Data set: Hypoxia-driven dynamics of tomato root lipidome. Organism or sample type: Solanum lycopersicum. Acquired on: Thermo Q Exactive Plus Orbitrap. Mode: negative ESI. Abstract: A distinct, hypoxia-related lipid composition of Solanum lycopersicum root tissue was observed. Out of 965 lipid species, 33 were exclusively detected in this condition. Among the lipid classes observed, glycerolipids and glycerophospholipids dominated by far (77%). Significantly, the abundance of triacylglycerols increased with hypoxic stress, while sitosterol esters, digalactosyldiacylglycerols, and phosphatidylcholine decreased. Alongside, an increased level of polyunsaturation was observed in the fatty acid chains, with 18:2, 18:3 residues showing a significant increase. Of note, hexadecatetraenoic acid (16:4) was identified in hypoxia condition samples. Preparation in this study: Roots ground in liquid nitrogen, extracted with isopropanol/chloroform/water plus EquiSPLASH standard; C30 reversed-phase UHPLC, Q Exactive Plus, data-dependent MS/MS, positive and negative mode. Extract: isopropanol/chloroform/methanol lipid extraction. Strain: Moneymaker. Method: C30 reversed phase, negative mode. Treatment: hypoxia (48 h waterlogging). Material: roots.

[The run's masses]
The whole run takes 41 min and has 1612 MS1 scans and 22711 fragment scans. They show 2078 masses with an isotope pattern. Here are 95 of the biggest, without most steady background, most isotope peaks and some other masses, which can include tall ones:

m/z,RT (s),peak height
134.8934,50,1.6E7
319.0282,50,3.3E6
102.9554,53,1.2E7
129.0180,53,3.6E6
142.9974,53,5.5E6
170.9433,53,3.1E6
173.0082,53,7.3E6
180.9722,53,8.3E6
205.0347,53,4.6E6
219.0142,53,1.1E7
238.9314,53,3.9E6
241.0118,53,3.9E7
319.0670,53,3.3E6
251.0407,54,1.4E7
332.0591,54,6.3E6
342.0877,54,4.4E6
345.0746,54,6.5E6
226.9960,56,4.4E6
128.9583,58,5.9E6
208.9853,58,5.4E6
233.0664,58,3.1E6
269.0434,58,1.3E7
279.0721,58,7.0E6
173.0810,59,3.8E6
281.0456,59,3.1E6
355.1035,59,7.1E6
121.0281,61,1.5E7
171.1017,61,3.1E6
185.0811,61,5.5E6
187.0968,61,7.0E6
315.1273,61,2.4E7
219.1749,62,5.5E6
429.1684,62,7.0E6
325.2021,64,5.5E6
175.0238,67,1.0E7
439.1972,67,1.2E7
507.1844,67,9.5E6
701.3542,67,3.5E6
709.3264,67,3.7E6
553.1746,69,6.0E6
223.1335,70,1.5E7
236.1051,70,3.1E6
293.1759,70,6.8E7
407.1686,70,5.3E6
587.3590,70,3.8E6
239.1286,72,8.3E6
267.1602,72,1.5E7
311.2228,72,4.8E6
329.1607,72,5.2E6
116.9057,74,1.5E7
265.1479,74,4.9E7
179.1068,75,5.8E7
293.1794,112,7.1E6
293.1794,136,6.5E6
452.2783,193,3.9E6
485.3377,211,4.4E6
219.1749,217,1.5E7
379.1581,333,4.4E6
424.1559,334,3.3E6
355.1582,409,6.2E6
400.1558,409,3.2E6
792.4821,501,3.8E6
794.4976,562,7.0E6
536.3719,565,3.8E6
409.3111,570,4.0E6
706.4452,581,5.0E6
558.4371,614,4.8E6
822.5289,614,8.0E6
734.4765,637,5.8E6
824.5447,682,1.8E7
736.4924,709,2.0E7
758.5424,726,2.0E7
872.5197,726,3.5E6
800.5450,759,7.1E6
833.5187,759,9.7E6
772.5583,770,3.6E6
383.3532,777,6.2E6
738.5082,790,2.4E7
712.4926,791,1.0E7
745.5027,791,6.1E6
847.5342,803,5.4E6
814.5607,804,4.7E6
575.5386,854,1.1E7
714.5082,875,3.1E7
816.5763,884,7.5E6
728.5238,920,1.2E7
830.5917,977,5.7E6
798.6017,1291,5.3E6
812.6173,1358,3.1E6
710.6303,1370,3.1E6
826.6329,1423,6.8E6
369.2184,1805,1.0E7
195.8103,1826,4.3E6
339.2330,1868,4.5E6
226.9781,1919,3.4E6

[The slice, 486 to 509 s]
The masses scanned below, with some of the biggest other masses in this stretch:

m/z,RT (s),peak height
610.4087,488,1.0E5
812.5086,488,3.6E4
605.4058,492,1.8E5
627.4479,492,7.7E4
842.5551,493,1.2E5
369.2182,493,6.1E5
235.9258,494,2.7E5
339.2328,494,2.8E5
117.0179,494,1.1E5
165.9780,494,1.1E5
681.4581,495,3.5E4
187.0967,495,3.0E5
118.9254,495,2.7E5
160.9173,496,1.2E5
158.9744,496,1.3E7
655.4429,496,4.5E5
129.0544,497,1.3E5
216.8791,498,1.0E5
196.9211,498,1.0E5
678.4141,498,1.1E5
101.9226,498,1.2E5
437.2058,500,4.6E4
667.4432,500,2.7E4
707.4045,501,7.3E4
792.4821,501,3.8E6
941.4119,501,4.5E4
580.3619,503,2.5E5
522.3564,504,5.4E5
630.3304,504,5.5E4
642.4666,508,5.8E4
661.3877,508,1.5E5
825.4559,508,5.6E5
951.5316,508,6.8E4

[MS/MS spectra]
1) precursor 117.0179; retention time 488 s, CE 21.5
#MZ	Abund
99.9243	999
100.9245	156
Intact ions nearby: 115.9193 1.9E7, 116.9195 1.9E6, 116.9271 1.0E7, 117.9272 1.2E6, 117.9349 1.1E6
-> Reads as inorganic or metal-containing ion. This scan alone may not settle the call. Estimated probability 0.78. The spectrum may be mixed.

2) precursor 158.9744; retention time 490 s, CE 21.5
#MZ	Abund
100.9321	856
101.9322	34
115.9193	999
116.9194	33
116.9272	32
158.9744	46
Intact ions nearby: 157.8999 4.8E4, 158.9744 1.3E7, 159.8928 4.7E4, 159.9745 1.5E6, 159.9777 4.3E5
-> Reads as inorganic or metal-containing ion. Estimated probability 0.80.

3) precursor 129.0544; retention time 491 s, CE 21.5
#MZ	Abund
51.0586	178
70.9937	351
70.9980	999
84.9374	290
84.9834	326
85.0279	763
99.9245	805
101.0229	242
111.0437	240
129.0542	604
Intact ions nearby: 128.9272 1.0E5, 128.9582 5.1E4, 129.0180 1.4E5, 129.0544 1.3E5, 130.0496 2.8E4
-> No confident match or formula. The spectrum may be mixed.

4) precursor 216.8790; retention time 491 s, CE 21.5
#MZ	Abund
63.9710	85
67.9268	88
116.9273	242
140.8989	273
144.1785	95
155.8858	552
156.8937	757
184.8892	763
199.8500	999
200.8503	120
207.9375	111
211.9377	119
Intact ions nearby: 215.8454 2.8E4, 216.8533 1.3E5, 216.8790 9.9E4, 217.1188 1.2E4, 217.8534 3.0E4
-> Reads as inorganic or metal-containing ion. Estimated probability 0.80. The spectrum may be mixed.

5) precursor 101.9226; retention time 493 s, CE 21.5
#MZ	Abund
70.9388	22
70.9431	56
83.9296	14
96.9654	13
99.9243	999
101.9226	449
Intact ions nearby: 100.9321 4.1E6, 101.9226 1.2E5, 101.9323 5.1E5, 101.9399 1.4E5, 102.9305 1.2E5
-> Reads as inorganic or metal-containing ion. Estimated probability 0.80. The spectrum may be mixed.

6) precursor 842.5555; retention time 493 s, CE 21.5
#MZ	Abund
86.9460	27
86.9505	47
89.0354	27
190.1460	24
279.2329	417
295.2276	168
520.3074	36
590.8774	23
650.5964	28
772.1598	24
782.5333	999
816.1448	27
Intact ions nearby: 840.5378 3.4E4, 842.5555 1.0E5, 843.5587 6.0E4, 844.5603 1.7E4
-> Ion C45H81NO11P-, likely [M+HCOO]- of C44H80NO9P; structure open. Estimated probability 0.97. Class: Glycerophospholipids.
Annotated peaks: 279.2329: C18H31O2- | 295.2276: C18H31O3- | 782.5333: C43H77NO9P- (loss of C2H4O2)

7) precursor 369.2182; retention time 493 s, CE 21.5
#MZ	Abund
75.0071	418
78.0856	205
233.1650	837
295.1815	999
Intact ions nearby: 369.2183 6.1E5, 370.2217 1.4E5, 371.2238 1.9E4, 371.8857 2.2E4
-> Best ion formula, uncertain: C22H29N2O3-. This scan alone may not settle the call. Estimated probability 0.70.
Annotated peaks: 233.1650: C14H21N2O- (loss of C8H8O2) | 295.1815: C19H23N2O- (loss of C3H6O2)

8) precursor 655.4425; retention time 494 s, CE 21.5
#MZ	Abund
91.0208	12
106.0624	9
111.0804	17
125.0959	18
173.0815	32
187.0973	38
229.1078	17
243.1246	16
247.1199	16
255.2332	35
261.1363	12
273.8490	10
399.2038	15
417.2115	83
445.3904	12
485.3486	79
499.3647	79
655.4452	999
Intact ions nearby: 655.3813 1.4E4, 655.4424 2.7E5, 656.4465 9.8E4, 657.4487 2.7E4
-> Best ion formula, uncertain: C36H63O10-.
Annotated peaks: 173.0815: C8H13O4- | 187.0973: C9H15O4- | 229.1078: C11H17O5- | 243.1246: C12H19O5- | 255.2332: C16H31O2- | 417.2115: C20H33O9- | 445.3904: C26H53O5- | 485.3486: C27H49O7- (loss of C9H14O3) | 499.3647: C28H51O7- (loss of C8H12O3) | 655.4452: precursor

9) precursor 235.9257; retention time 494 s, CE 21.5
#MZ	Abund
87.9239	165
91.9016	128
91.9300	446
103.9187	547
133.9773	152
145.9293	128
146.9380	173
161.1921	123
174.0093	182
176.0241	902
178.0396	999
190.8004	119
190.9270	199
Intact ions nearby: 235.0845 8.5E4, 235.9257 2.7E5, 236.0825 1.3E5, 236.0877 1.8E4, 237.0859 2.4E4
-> Reads as inorganic or metal-containing ion. Estimated probability 0.80.

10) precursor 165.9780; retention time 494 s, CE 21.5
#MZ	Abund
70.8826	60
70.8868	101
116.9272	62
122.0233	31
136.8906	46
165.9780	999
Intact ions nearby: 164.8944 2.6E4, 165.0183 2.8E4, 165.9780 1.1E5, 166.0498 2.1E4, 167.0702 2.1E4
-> Reads as inorganic or metal-containing ion. Estimated probability 0.80.

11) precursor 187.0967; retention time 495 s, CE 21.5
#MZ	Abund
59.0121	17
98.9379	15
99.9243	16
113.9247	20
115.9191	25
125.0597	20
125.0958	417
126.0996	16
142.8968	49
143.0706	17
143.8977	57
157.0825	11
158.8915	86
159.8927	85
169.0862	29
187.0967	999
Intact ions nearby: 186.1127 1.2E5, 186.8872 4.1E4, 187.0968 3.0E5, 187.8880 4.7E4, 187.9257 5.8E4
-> Reads as inorganic or metal-containing ion. This scan alone may not settle the call. Estimated probability 0.78.

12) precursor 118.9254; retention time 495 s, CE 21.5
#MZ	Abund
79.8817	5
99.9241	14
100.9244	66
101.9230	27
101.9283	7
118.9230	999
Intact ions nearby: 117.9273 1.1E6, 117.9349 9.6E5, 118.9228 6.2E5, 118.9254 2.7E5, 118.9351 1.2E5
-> Reads as inorganic or metal-containing ion. Estimated probability 0.80.

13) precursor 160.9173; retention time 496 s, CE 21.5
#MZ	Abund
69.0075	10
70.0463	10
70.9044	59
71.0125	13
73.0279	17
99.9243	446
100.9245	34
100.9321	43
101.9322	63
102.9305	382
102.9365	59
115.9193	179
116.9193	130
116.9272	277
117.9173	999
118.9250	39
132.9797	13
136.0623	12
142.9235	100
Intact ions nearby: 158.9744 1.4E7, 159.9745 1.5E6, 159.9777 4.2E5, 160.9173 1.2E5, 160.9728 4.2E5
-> Reads as inorganic or metal-containing ion. Estimated probability 0.80. The spectrum may be mixed.

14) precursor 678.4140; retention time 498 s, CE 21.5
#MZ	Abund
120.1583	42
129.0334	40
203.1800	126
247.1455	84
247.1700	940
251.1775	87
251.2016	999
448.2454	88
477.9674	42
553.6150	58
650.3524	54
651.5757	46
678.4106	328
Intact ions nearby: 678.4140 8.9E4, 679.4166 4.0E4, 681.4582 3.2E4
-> Probably PE 32:6, C37H62NO8P, as [M-H]-. Estimated probability 0.75.
Annotated peaks: 203.1800: C15H23- | 247.1700: C16H23O2- | 251.1775: C12H28O3P- | 251.2016: C16H27O2- | 448.2454: C21H39NO7P- | 678.4106: precursor

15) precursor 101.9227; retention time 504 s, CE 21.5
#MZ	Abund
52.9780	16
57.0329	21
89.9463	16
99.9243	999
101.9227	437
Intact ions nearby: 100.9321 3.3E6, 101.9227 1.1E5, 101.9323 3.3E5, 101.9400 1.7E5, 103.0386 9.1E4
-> Reads as inorganic or metal-containing ion. Estimated probability 0.65. The spectrum may be mixed.

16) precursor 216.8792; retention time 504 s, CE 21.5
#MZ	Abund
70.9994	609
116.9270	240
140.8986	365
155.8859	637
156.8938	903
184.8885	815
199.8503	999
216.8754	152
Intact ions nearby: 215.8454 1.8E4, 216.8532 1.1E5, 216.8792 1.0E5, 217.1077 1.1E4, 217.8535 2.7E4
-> Reads as inorganic or metal-containing ion. Estimated probability 0.80. The spectrum may be mixed.

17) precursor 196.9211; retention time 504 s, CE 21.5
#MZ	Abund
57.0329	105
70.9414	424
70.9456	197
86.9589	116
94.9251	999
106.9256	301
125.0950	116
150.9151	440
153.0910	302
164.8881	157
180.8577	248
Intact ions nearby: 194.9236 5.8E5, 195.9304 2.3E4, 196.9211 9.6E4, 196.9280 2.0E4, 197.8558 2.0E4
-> Reads as inorganic or metal-containing ion. Estimated probability 0.80.

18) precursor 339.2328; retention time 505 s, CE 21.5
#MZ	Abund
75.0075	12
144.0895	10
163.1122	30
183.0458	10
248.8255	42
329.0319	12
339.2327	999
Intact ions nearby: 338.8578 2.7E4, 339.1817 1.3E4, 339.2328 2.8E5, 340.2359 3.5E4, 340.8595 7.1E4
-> Ion formula C23H31O2-; adduct and structure open.

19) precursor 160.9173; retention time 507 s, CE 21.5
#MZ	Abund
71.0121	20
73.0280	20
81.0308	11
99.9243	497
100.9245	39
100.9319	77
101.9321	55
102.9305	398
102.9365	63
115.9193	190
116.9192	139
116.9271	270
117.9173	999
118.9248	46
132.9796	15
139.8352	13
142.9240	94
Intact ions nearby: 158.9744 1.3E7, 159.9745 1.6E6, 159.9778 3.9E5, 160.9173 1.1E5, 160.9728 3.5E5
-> Reads as inorganic or metal-containing ion. Estimated probability 0.80. The spectrum may be mixed.

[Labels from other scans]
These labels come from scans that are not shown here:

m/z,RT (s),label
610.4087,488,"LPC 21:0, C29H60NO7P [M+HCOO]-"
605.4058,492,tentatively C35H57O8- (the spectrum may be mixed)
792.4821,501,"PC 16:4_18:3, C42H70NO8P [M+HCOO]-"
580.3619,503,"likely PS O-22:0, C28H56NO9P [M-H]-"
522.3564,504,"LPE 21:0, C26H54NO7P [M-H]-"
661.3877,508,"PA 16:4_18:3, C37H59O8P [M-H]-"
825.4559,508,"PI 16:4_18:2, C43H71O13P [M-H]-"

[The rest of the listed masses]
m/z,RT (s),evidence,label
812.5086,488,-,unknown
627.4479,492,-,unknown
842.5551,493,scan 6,probably C44H80NO9P [M+HCOO]-
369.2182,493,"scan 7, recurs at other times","tentatively C22H29N2O3- (perhaps background, or a peak's tail)"
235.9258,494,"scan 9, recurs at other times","probably an inorganic or metal-containing ion (perhaps background, or a peak's tail)"
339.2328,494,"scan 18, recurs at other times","probably C23H31O2- (perhaps background, or a peak's tail)"
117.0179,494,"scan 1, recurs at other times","probably an inorganic or metal-containing ion (perhaps background, or a peak's tail)"
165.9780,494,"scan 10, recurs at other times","probably an inorganic or metal-containing ion (perhaps background, or a peak's tail)"
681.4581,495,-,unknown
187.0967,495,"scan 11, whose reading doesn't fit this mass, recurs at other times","unknown (perhaps background, or a peak's tail)"
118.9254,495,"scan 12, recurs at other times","probably an inorganic or metal-containing ion (perhaps background, or a peak's tail)"
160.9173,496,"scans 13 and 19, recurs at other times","probably an inorganic or metal-containing ion (perhaps background, or a peak's tail)"
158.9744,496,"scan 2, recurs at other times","probably an inorganic or metal-containing ion (perhaps background, or a peak's tail)"
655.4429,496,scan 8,tentatively C36H63O10-
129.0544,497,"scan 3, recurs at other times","unknown (perhaps background, or a peak's tail)"
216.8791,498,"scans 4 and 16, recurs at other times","probably an inorganic or metal-containing ion (perhaps background, or a peak's tail)"
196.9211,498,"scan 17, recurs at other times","probably an inorganic or metal-containing ion (perhaps background, or a peak's tail)"
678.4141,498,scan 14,"likely PE 32:6, C37H62NO8P [M-H]-"
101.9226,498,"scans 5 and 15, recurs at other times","probably an inorganic or metal-containing ion (perhaps background, or a peak's tail)"
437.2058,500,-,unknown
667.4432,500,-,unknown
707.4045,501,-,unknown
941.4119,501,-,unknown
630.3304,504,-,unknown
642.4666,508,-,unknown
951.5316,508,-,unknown